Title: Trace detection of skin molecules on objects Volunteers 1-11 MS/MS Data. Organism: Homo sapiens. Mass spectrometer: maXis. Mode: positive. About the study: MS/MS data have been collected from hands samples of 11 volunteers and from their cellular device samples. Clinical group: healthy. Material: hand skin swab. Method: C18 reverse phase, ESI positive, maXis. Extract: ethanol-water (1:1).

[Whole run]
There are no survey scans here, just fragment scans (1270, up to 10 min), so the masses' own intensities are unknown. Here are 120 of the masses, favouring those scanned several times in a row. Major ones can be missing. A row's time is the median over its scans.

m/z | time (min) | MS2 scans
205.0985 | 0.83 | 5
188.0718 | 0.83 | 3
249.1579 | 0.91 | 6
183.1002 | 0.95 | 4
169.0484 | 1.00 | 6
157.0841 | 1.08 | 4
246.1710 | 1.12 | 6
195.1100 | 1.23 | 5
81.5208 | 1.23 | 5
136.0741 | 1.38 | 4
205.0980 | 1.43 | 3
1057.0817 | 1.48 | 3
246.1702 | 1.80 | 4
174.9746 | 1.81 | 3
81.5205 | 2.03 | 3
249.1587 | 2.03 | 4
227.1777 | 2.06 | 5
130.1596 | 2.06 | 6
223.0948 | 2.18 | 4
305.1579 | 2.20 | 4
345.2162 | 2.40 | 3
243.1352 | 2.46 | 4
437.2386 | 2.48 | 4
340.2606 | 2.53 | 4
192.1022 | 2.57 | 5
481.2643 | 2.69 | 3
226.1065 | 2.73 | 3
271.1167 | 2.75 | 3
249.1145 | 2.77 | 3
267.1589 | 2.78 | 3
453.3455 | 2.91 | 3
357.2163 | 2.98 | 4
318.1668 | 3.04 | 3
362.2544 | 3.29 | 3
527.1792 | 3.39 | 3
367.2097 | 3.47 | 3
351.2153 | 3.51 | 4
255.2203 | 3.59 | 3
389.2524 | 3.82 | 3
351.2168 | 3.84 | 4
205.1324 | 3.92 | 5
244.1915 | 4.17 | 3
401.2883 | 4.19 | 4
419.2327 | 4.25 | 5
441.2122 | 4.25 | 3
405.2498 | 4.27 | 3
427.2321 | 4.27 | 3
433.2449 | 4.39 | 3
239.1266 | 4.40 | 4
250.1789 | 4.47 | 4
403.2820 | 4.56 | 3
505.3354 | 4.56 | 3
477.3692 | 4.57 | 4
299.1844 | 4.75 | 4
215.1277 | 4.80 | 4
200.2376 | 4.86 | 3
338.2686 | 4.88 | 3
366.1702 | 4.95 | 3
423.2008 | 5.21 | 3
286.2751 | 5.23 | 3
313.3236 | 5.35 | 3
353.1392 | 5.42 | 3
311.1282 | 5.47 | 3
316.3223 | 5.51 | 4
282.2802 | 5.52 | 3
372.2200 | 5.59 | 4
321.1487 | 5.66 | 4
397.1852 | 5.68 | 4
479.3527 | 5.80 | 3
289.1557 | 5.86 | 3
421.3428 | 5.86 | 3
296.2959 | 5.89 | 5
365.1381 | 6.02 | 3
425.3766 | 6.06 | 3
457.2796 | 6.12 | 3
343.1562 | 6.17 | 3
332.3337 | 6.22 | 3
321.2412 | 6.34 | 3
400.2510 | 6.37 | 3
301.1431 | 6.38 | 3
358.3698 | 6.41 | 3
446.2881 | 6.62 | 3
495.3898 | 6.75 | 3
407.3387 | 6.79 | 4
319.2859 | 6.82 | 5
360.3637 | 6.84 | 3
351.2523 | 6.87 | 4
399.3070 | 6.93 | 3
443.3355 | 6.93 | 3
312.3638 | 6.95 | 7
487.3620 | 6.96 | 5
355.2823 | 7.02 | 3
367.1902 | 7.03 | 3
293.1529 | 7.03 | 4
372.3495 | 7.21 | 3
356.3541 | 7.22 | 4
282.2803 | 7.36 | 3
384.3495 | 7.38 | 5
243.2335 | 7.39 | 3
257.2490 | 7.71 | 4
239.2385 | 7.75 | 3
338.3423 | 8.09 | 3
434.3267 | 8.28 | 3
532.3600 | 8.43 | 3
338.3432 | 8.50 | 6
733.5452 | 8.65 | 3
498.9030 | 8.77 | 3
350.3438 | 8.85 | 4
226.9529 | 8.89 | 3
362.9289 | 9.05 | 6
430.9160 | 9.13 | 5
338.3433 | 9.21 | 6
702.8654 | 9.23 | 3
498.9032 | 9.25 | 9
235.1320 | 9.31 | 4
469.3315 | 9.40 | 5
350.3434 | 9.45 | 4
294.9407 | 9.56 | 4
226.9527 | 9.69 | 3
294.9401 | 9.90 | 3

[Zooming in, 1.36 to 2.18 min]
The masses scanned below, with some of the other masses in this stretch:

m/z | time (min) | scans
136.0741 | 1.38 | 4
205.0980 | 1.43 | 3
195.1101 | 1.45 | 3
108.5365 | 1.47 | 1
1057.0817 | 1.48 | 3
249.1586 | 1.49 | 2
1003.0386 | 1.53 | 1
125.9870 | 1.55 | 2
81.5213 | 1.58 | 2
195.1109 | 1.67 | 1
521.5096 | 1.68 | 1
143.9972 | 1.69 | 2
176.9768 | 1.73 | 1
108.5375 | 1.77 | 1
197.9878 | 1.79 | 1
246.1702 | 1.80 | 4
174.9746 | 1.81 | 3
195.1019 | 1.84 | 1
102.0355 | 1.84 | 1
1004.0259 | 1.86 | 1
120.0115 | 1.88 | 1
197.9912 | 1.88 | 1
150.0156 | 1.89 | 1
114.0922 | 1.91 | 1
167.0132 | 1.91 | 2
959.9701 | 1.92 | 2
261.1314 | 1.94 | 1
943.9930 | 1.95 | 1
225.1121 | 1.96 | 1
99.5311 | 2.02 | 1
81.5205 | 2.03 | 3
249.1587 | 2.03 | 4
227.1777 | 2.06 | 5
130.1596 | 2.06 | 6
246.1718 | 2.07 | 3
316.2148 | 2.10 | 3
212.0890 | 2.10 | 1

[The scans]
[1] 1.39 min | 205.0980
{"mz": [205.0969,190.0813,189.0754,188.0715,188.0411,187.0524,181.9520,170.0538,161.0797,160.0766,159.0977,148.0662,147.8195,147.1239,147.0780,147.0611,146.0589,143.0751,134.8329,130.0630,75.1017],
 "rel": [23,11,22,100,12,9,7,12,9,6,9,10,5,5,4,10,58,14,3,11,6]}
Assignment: Ion C11H13N2O2+, likely [M+H]+ of C11H12N2O2; structure open.
Assigned peaks:
146.0589 = C9H8NO+ (C2H5NO lost)
160.0766 = C10H10NO+ (CH3NO lost)
188.0715 = C11H10NO2+ (NH3 lost)
205.0969 = precursor
Structure candidates for C11H12N2O2 [M+H]+, most likely first:
0.17 Tryptophan, NC(Cc1c[nH]c2ccccc12)C(=O)O
0.10 2-(1H-indol-3-ylmethylamino)acetic acid, O=C(O)CNCc1c[nH]c2ccccc12
0.73 other

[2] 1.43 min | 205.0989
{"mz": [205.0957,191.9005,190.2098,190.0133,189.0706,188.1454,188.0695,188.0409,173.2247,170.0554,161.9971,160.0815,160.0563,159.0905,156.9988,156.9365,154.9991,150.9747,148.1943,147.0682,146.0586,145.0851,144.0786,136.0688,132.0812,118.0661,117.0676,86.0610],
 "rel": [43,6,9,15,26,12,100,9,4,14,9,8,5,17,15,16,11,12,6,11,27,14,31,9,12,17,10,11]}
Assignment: The ion is C11H13N2O2+. A better scan would help confirm this.

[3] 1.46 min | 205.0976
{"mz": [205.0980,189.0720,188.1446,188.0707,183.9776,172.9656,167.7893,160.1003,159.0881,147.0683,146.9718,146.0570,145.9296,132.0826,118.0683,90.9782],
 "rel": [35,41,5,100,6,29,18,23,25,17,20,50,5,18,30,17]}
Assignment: Tentative composition C11H13N2O2+. A better scan would help confirm this. Much of the strong signal is not assigned to this ion.

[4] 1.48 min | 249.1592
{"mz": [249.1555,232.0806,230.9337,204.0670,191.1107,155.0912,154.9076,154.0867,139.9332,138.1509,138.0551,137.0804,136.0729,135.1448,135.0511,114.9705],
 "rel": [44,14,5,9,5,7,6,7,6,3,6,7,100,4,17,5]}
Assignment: Tentative composition C12H22N2NaO2+. Another ion of the same compound would help confirm this.
Assigned peaks:
136.0729 = C6H11NNaO+
138.0551 = C7H8NO2+
154.0867 = C8H12NO2+ (C4H10NNa lost)
249.1555 = precursor

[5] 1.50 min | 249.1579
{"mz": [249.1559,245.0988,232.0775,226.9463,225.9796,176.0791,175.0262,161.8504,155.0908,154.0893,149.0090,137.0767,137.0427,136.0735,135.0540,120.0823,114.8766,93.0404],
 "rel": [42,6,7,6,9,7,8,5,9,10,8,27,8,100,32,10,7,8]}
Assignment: Tentative composition C12H22N2NaO2+. A better scan would help confirm this.
Assigned peaks:
136.0735 = C6H11NNaO+
249.1559 = precursor

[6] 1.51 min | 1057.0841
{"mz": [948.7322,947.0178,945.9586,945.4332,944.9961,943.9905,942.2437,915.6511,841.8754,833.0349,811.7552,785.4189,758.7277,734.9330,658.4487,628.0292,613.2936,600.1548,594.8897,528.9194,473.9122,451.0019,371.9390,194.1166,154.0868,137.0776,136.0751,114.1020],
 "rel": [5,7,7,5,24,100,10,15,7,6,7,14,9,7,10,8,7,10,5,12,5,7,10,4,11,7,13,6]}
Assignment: Small ions: 154.0868 C8H12NO2+, 114.1020 C5H12N3+.

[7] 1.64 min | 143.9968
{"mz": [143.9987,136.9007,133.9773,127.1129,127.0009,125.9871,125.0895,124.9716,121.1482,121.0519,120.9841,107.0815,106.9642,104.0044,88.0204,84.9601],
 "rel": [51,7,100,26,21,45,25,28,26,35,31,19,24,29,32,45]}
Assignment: Likely inorganic or metal-containing ion. A better scan would help confirm this.

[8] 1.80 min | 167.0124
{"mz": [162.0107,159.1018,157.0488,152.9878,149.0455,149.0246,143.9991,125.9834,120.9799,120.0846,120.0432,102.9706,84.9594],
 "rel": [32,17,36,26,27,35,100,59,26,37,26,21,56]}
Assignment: Reads as calcium adduct ion (CaC5H7N2O2+).

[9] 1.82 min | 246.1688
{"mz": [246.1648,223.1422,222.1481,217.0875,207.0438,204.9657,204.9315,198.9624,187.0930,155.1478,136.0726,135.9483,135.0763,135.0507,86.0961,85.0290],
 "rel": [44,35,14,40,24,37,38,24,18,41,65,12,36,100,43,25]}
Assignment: Precursor loses C3H9N to 187.0930. Small ions: 86.0961 C5H12N+, 85.0290 C4H5O2+. Commonly read as 86.0961 (leucine or isoleucine immonium), though other structures fit.

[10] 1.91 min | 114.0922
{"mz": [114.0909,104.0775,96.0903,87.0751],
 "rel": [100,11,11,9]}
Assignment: The ion is C6H12NO+.

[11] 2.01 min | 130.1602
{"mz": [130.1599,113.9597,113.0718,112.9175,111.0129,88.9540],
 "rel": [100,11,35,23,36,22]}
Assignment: Tentative composition C8H20N+. Much of the strong signal is not assigned to this ion.

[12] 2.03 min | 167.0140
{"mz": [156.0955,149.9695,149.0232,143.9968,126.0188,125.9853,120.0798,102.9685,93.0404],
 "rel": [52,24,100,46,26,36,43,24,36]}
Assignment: Reads as calcium adduct ion (CaC5H7N2O2+). A better scan would help confirm this.

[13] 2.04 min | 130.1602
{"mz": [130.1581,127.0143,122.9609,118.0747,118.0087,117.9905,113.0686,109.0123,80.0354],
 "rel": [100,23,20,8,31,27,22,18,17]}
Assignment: Tentative composition C8H20N+. Much of the strong signal is not assigned to this ion.

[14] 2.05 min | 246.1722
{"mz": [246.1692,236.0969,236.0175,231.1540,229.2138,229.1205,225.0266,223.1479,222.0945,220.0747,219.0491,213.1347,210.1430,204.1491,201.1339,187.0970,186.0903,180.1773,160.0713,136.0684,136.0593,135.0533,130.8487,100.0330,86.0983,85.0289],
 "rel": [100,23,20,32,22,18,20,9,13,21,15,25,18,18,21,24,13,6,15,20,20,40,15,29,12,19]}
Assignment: Tentative composition C12H24NO4+. Much of the strong signal is not assigned to this ion.

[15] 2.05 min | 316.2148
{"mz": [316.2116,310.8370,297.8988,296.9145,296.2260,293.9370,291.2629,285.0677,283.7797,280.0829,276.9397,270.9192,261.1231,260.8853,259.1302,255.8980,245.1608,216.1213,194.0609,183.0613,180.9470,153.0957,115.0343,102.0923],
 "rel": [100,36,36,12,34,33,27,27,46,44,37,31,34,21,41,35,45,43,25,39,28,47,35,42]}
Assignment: Tentative composition C16H30NO5+. A better scan would help confirm this. Much of the strong signal is not assigned to this ion.

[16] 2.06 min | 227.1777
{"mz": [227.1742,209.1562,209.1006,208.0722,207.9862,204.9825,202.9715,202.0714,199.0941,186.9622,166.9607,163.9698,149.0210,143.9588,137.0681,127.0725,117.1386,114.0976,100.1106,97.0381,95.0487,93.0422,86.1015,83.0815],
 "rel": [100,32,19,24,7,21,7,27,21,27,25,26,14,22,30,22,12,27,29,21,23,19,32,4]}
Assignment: Tentative composition C12H23N2O2+. The call may need more than this one scan. Much of the strong signal is not assigned to this ion.

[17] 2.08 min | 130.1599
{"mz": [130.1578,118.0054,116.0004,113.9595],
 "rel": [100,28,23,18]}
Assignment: Tentative composition C8H20N+.

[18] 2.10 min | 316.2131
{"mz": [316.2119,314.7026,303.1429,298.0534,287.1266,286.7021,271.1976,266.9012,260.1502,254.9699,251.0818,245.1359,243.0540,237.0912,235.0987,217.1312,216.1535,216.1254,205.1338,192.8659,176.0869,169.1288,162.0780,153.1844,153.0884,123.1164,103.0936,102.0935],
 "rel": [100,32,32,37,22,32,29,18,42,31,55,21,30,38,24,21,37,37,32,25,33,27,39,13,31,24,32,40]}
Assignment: Tentative composition C16H30NO5+. A better scan would help confirm this. Much of the strong signal is not assigned to this ion.

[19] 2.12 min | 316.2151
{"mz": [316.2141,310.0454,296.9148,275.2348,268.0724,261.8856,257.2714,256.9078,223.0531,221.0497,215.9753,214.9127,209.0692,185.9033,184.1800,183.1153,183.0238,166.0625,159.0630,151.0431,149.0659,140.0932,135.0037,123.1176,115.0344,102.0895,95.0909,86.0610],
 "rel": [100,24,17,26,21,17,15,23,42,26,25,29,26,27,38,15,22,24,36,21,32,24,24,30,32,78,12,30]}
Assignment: Tentative composition C16H30NO5+. A better scan would help confirm this. Much of the strong signal is not assigned to this ion.

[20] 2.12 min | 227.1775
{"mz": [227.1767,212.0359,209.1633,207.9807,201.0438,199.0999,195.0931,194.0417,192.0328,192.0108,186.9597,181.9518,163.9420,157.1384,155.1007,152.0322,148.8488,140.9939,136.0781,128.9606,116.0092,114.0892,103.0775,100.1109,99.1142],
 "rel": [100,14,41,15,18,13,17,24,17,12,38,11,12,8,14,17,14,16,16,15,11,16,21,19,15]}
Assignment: Tentative composition C12H23N2O2+. The call may need more than this one scan. Much of the strong signal is not assigned to this ion.

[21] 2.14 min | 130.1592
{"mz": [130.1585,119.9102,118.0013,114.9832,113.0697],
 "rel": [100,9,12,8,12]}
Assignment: Tentative composition C8H20N+. A better scan would help confirm this.

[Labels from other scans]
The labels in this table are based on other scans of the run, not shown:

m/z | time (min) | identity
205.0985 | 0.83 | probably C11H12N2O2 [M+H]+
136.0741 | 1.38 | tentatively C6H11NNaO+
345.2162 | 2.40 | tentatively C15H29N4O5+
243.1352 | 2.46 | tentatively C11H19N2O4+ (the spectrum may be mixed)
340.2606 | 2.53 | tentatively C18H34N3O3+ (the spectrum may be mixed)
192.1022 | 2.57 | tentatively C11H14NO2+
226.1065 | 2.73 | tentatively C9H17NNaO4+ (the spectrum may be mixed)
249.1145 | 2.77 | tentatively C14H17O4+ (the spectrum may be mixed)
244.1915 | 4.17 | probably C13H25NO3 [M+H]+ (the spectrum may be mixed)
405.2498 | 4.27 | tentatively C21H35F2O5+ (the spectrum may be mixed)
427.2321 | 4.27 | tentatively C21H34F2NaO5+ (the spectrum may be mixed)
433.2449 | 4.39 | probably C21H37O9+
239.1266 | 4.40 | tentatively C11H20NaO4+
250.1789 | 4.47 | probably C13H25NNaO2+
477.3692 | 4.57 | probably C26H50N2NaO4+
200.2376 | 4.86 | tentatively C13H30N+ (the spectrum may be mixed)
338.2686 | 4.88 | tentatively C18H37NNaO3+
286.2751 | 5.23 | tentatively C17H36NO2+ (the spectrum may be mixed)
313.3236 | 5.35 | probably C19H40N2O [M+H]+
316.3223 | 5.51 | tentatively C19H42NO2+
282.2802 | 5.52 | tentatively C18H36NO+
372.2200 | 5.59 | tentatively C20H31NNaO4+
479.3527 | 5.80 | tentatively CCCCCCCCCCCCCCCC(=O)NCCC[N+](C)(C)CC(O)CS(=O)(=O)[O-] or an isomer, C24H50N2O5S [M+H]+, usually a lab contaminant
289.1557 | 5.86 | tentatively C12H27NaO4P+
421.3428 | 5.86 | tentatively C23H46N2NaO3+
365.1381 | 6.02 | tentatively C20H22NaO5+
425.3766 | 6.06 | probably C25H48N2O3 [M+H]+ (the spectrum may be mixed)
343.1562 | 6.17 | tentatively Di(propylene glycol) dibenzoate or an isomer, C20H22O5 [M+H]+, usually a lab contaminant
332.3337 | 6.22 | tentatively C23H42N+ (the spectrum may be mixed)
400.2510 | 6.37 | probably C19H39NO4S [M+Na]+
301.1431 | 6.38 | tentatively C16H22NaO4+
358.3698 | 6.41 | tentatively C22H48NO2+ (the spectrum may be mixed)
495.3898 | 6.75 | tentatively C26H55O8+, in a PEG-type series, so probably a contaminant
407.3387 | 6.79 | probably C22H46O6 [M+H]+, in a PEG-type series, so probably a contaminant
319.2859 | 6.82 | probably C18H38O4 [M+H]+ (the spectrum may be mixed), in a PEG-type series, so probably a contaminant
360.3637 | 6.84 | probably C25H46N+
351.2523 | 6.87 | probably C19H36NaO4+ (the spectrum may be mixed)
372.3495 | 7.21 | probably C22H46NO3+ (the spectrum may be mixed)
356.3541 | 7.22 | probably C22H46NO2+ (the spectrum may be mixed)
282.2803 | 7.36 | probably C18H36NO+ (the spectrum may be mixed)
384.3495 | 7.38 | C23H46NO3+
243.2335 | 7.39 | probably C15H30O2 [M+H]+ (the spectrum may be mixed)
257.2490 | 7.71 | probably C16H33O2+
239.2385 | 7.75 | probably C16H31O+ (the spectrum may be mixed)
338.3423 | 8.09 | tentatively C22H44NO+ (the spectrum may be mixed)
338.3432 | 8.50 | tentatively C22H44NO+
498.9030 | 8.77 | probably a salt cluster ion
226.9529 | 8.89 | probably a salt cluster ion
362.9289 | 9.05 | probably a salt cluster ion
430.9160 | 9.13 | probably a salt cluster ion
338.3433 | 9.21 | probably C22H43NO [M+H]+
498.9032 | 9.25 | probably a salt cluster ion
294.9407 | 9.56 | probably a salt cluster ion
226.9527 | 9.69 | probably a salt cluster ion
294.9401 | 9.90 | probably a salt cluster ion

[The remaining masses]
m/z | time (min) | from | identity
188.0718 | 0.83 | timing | probably [M+H-NH3]+ of the molecule that gives 205.0985 (C11H12N2O2)
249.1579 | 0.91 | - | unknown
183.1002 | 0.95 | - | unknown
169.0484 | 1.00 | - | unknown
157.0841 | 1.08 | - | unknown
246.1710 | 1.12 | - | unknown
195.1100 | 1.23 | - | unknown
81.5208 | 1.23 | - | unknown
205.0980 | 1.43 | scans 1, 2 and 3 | probably C11H12N2O2 [M+H]+
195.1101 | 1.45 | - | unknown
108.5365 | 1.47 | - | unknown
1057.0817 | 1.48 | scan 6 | unknown
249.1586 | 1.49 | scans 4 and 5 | tentatively C12H22N2NaO2+
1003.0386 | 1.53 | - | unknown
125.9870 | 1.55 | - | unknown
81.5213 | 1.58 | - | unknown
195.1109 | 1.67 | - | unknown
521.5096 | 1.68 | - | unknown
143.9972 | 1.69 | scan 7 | probably an inorganic or metal-containing ion
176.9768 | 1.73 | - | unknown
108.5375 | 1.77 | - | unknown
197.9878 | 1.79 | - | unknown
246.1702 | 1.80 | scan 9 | unknown
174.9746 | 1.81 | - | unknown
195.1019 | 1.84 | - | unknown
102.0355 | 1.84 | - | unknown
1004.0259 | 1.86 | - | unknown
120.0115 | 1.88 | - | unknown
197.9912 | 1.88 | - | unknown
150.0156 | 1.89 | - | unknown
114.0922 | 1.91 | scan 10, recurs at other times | probably C6H12NO+ (perhaps background, or a peak's tail)
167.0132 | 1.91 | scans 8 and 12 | probably a calcium adduct ion
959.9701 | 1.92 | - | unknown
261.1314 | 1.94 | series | probably an ethoxylated polymer, one of a series 44.026 Da apart in neutral mass
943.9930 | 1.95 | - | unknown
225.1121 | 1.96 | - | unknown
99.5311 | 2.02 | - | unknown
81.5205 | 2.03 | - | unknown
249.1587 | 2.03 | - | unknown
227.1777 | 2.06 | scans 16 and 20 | tentatively C12H23N2O2+ (the spectrum may be mixed)
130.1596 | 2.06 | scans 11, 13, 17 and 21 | tentatively C8H20N+ (the spectrum may be mixed)
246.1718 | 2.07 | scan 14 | tentatively C12H24NO4+ (the spectrum may be mixed)
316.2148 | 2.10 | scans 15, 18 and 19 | tentatively C16H30NO5+ (the spectrum may be mixed)
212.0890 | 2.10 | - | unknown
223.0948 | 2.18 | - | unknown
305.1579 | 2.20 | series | probably an ethoxylated polymer, one of a series 44.026 Da apart in neutral mass
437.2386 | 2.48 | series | probably an ethoxylated polymer, one of a series 44.026 Da apart in neutral mass
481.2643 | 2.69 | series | probably an ethoxylated polymer, one of a series 44.026 Da apart in neutral mass
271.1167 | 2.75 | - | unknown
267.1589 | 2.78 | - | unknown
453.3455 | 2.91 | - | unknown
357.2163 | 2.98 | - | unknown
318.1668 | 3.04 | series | probably an ethoxylated polymer, one of a series 44.026 Da apart in neutral mass
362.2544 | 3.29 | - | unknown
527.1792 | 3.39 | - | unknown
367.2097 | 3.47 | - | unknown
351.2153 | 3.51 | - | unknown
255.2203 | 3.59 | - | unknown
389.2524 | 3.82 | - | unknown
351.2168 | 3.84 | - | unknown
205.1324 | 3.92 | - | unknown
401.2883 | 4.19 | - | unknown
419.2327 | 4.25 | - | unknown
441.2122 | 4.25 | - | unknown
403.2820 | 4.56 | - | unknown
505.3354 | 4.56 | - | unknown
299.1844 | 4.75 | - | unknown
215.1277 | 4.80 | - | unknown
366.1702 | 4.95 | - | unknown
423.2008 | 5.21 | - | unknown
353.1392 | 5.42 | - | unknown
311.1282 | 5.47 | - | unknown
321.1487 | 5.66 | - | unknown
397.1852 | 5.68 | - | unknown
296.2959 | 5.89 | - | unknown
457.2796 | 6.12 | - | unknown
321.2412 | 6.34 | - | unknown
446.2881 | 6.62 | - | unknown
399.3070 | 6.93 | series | probably an ethoxylated polymer, one of a series 44.026 Da apart in neutral mass
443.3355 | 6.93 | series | probably an ethoxylated polymer, one of a series 44.026 Da apart in neutral mass
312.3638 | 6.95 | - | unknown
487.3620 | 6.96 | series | probably an ethoxylated polymer, one of a series 44.026 Da apart in neutral mass
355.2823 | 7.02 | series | probably an ethoxylated polymer, one of a series 44.026 Da apart in neutral mass
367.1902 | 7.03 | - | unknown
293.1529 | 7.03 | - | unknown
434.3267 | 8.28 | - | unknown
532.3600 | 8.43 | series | probably an ethoxylated polymer, one of a series 44.026 Da apart in neutral mass
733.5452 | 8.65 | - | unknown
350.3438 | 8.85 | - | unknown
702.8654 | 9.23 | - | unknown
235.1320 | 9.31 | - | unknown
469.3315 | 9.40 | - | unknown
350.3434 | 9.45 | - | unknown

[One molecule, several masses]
- At 0.83 min, 2 masses probably come from one molecule, C11H12N2O2: 205.0985 [M+H]+ and 188.0718 [M+H-NH3]+.